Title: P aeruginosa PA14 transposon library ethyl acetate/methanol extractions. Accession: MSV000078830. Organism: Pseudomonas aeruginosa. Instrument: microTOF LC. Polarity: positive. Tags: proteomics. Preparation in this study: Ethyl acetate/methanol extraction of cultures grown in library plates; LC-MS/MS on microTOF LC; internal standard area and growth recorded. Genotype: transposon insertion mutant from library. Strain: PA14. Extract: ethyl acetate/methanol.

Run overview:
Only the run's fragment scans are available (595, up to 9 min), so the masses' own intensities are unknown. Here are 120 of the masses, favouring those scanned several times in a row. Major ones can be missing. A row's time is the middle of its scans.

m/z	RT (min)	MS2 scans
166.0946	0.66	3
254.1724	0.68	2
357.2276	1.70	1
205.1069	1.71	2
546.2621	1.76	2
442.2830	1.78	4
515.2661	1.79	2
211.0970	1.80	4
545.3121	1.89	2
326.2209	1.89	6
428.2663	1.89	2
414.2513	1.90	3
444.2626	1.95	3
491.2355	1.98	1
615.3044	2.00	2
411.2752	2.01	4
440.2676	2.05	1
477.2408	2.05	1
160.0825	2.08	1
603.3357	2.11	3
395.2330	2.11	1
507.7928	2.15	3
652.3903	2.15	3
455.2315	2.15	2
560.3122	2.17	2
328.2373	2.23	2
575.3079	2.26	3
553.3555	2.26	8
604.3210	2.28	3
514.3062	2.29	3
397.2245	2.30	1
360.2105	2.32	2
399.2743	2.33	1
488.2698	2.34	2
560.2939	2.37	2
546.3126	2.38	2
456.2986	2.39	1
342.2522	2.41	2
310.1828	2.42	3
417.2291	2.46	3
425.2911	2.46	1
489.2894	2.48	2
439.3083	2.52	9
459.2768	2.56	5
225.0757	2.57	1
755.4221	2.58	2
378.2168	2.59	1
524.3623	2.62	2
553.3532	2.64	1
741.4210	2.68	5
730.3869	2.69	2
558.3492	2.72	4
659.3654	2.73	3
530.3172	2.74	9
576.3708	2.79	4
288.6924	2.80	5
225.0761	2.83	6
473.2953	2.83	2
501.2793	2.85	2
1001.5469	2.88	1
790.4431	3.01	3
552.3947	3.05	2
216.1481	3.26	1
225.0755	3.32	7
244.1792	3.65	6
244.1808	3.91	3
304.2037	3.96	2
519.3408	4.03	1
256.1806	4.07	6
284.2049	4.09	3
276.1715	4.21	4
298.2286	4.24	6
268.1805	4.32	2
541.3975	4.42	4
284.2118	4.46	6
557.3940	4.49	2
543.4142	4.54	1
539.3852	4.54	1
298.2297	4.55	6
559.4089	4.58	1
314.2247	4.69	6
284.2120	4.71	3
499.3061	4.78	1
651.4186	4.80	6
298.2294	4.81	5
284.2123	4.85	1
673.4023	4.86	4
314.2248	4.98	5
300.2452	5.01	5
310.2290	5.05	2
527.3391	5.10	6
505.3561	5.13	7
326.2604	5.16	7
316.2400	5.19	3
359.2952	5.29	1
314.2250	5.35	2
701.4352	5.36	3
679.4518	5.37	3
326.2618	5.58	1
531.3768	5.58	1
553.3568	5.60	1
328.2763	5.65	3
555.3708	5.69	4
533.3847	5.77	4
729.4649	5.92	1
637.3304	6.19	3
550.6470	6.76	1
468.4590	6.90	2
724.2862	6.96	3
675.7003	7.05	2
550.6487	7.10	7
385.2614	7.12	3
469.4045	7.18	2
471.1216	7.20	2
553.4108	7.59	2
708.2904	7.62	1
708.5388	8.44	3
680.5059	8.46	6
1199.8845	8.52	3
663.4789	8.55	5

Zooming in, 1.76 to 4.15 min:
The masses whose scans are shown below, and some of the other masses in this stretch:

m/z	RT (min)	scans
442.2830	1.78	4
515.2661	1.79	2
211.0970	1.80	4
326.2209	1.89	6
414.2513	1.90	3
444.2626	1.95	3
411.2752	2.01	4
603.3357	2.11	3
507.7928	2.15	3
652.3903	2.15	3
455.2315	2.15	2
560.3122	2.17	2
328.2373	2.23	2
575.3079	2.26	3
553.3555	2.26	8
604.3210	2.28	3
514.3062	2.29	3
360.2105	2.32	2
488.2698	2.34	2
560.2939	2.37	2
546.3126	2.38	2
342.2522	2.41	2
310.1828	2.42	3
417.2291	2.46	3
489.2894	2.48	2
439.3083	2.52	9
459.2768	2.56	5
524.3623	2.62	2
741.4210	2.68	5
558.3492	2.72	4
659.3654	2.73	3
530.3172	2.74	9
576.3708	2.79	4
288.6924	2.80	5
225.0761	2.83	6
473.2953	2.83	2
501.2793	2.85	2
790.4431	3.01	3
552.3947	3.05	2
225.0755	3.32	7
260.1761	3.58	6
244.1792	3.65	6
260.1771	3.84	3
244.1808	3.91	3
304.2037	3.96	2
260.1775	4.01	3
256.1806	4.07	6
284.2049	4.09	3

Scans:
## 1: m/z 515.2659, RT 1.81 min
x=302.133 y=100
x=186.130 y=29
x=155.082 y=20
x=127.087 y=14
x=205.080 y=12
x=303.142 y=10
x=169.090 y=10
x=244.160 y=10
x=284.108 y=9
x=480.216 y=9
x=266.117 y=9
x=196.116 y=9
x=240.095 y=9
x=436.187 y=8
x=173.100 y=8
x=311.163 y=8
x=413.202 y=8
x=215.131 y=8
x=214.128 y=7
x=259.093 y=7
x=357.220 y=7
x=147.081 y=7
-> Best ion formula, uncertain: C27H39N4O4S+. A better scan would help confirm this. Estimated probability 0.66.
Possible structures for C27H38N4O4S [M+H]+ (probability): Cc1ncsc1-c1ccc(CNC(=O)C2CCCN2C(=O)C(NC(=O)OC(C)(C)C)C(C)(C)C)cc1: 0.24; something else: 0.76
Fragment ions: 413.202 C22H29N4O2S+ (C5H10O2 lost); 311.163 C20H23O3+; 302.133 C16H20N3OS+; 259.093 C15H15O4+; 240.095 C10H14N3O4+; 214.128 C11H20NOS+; 205.080 C11H13N2S+; 196.116 C11H18NS+; 186.130 C10H20NS+; 173.100 C9H17OS+; 155.082 C7H11N2O2+; 147.081 C10H11O+; 127.087 C6H11N2O+

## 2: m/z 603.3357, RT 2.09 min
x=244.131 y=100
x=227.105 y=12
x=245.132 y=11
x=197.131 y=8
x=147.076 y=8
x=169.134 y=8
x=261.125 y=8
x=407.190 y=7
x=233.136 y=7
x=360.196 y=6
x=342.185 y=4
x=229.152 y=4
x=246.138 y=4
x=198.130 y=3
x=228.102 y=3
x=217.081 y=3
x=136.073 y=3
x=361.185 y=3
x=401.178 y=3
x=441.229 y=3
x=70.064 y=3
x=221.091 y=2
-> Best ion formula, uncertain: C26H47N6O10+. Another ion of the same compound would help confirm this. Estimated probability 0.55.
Fragment ions: 360.196 C12H30N3O9+; 169.134 C9H17N2O+; 147.076 C5H11N2O3+

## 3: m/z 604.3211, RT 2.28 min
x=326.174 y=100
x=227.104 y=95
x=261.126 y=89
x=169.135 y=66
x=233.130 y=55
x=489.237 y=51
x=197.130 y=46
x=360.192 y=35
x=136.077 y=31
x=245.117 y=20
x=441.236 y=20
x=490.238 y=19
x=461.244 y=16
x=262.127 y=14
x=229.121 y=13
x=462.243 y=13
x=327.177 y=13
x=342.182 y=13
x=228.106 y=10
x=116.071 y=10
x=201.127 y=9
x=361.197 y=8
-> Likely CC(C)C(N)C(=O)N1CCCC1C(=O)NC(Cc1ccc(O)cc1)C(=O)N1CCCC1C(=O)NC(CCC(N)=O)C(=O)O or a close isomer (C29H42N6O8, [M+H]+). Estimated probability 0.71. Class: Polypeptides. What was isolated is the M+1 isotope of that ion.

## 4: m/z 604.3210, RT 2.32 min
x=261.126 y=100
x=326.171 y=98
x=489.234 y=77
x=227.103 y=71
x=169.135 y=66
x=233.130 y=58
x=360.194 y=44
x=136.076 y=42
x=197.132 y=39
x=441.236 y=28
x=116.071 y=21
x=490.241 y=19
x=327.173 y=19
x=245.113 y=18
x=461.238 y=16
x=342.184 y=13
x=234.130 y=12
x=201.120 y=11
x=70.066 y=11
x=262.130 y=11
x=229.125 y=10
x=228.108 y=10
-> Likely CC(C)C(N)C(=O)N1CCCC1C(=O)NC(Cc1ccc(O)cc1)C(=O)N1CCCC1C(=O)NC(CCC(N)=O)C(=O)O or a close isomer (C29H42N6O8, [M+H]+). Estimated probability 0.71. Class: Polypeptides. What was isolated is the M+1 isotope of that ion.

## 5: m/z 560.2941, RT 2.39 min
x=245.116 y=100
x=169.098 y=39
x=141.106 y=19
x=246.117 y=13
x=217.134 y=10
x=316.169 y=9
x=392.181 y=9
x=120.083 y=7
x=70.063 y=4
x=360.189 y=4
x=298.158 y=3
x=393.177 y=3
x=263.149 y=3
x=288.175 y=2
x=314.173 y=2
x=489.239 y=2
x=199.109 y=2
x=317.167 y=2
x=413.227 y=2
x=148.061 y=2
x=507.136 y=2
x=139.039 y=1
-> Ion C24H42N5O10+, likely [M+H]+ of C24H41N5O10; structure open. A better scan would help confirm this. Estimated probability 0.80.
Possible structures for C24H41N5O10 [M+H]+ (probability): CCC(C)C(NC(=O)C(CCC(=O)O)NC(=O)C(N)C(C)O)C(=O)N1CCCC1C(=O)NC(C(=O)O)C(C)O (in silico): 0.09; CC(C)CC(NC(=O)C(CCC(=O)O)NC(=O)C(N)C(C)O)C(=O)N1CCCC1C(=O)NC(C(=O)O)C(C)O (in silico): 0.05; something else: 0.86
Fragment ions: 392.181 C14H26N5O8+ (C10H16O2 lost); 316.169 C10H26N3O8+; 217.134 C13H17N2O+; 169.098 C8H13N2O2+

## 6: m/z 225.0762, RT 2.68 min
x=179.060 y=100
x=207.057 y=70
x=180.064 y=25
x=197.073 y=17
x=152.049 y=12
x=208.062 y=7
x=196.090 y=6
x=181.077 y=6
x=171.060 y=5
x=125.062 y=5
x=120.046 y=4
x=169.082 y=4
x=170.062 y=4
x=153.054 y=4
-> Best ion formula, uncertain: C12H9N4O+.

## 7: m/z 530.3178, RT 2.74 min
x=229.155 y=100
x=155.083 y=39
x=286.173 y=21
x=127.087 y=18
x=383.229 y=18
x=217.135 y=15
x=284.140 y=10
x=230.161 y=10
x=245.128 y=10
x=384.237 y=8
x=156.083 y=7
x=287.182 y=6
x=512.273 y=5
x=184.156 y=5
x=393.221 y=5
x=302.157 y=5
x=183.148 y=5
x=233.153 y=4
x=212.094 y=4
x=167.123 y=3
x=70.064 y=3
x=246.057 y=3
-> Best ion formula, uncertain: C23H48NO12+. The call may need more than this one scan. Much of the strong signal is not assigned to this ion.

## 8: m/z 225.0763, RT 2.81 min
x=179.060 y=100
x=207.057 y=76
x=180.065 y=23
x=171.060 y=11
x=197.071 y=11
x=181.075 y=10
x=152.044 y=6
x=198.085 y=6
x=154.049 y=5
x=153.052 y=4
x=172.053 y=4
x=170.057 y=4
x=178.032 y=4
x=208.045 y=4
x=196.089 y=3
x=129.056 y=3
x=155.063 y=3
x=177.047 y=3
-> Best ion formula, uncertain: C12H9N4O+.

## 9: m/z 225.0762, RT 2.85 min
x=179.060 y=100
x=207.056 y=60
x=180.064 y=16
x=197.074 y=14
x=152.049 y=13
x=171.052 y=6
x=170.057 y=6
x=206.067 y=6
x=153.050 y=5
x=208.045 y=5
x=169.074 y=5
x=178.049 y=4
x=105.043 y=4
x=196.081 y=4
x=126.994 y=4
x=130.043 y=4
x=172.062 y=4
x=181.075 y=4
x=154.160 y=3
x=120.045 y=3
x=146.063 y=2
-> Best ion formula, uncertain: C12H9N4O+.

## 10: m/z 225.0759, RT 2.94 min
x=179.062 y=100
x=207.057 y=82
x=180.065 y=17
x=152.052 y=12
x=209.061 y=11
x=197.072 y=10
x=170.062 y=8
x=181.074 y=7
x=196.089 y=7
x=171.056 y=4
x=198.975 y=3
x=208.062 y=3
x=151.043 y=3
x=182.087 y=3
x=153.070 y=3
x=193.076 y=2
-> Best ion formula, uncertain: C12H9N4O+. Much of the strong signal is not assigned to this ion.

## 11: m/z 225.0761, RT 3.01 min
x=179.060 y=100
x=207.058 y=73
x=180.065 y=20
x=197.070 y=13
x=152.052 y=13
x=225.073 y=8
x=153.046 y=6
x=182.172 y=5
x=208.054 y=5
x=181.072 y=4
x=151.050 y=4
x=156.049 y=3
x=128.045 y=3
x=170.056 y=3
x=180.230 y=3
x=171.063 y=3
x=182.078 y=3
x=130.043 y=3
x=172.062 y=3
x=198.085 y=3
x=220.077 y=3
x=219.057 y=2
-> Best ion formula, uncertain: C12H9N4O+.

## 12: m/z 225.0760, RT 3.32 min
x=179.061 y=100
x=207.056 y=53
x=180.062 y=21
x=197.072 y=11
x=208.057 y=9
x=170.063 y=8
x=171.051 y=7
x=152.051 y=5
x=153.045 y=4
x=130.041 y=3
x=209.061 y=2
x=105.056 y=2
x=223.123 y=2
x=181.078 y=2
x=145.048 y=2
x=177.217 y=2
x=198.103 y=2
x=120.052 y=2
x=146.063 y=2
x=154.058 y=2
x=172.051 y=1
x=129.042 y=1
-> Best ion formula, uncertain: C12H9N4O+.

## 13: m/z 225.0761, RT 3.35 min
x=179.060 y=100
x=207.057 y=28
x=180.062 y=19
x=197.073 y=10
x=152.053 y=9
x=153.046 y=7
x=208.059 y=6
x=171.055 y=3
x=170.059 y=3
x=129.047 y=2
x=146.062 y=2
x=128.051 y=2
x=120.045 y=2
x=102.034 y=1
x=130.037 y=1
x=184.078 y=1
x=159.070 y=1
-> Best ion formula, uncertain: C12H9N4O+.

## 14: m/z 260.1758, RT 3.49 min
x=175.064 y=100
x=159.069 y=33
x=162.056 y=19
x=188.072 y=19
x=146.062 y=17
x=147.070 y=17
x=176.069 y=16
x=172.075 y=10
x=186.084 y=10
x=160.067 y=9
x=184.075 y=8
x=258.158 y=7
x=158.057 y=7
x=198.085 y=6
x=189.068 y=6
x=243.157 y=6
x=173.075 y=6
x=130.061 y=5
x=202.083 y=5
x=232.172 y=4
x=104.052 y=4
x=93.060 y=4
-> Probably not a sample metabolite as such: calcium adduct ion, CaC15H26N+. Estimated probability 0.82.

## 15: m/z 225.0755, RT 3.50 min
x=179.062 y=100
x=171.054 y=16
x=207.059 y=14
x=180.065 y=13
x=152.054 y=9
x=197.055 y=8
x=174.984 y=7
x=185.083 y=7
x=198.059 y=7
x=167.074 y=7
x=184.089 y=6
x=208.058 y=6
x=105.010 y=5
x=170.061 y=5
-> Best ion formula, uncertain: C12H9N4O+.

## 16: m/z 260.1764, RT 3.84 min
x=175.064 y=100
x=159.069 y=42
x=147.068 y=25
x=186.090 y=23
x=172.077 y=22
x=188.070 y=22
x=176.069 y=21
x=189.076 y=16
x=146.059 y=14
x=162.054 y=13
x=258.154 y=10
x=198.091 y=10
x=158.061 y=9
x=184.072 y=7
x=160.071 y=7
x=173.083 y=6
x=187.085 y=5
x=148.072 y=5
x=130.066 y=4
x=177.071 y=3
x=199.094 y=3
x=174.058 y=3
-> Probably not a sample metabolite as such: calcium adduct ion, CaC15H26N+. Estimated probability 0.82.

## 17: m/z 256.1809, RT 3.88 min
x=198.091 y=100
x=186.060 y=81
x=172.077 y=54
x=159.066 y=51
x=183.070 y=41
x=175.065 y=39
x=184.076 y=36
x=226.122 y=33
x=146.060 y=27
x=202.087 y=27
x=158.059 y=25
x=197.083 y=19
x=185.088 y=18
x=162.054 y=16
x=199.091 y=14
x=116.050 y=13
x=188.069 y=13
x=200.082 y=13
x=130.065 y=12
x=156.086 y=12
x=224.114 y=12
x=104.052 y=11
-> Probably not a sample metabolite as such: calcium adduct ion, CaC12H28N2O+. A better scan would help confirm this. Estimated probability 0.78.

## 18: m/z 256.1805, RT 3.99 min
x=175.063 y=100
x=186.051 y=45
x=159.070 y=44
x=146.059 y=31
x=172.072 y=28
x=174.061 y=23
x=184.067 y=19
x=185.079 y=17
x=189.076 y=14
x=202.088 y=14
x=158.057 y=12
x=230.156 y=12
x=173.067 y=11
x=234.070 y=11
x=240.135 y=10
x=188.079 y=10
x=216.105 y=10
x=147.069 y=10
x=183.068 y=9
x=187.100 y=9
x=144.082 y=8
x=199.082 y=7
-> Probably not a sample metabolite as such: calcium adduct ion, CaC12H28N2O+. Estimated probability 0.80.

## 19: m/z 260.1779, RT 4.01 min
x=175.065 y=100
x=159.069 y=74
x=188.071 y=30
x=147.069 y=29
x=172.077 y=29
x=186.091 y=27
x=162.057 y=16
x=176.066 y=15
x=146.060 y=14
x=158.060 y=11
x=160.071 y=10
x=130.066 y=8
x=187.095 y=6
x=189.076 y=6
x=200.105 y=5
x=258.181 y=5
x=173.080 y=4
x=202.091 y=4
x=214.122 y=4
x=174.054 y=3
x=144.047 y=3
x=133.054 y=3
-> Best ion formula, uncertain: C15H22N3O+. The call may need more than this one scan. Estimated probability 0.59.
Possible structures for C15H21N3O [M+H]+ (probability): NC(=O)CCCCCCCc1nc2ccccc2[nH]1 (in silico): 0.10; something else: 0.90
Fragment ions: 200.105 C13H14NO+ (C2H8N2 lost); 186.091 C12H12NO+ (C3H10N2 lost); 172.077 C11H10NO+ (C4H12N2 lost); 158.060 C10H8NO+ (C5H14N2 lost); 146.060 C9H8NO+ (C6H14N2 lost); 130.066 C9H8N+ (C6H14N2O lost)

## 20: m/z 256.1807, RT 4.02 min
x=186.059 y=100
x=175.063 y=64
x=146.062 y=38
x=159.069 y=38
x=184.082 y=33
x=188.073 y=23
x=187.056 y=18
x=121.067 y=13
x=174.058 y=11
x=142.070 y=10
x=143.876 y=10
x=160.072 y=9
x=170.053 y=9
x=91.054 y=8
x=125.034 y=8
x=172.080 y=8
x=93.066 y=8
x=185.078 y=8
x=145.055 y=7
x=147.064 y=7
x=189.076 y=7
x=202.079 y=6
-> Probably not a sample metabolite as such: calcium adduct ion, CaC12H28N2O+. Estimated probability 0.80.

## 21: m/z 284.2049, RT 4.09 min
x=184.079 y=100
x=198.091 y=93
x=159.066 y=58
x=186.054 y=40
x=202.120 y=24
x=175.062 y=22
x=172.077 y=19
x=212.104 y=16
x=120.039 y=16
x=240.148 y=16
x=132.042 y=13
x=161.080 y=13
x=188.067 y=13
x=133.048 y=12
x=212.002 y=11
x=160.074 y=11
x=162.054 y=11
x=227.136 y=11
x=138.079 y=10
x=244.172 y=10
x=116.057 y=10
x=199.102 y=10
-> The ion is C19H26NO+. A better scan would help confirm this. Much of the strong signal is not assigned to this ion.

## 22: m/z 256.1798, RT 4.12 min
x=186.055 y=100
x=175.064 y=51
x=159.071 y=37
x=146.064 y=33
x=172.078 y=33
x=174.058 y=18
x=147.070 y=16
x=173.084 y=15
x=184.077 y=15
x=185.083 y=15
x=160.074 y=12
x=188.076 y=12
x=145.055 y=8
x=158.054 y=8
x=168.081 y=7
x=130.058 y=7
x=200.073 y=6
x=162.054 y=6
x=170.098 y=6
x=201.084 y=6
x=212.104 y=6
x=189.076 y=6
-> Probably not a sample metabolite as such: calcium adduct ion, CaC12H28N2O+. A better scan would help confirm this. Estimated probability 0.57.

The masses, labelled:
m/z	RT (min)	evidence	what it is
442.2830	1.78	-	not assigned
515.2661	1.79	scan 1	tentatively C27H39N4O4S+
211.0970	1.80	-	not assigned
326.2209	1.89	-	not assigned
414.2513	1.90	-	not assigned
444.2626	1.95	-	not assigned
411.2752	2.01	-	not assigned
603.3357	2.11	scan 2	tentatively C26H47N6O10+
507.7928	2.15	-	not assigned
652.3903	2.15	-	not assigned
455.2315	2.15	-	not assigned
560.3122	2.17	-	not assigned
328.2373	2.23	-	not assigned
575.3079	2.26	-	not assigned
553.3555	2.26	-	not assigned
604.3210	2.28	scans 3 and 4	perhaps an isotope peak of C29H43N6O8+
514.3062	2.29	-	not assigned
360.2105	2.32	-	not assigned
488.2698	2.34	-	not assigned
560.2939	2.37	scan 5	probably C24H41N5O10 [M+H]+
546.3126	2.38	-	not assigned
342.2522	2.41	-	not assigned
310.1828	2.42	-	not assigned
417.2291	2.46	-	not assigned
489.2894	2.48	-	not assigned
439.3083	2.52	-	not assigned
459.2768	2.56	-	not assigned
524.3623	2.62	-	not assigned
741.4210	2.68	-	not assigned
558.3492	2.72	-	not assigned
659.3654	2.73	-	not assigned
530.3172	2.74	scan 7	tentatively C23H48NO12+ (the spectrum may be mixed)
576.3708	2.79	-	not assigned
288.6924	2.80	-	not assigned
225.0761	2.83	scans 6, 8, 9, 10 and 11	tentatively C12H9N4O+
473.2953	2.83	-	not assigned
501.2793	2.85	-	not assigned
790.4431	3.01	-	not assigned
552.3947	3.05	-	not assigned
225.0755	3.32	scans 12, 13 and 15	tentatively C12H9N4O+
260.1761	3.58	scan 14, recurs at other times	probably a calcium adduct ion (perhaps background, or a peak's tail)
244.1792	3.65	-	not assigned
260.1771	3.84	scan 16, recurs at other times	probably a calcium adduct ion (perhaps background, or a peak's tail)
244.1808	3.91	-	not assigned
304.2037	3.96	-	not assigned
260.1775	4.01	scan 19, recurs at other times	tentatively C15H22N3O+ (perhaps background, or a peak's tail)
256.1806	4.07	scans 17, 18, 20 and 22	probably a calcium adduct ion
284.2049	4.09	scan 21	probably C19H26NO+ (the spectrum may be mixed)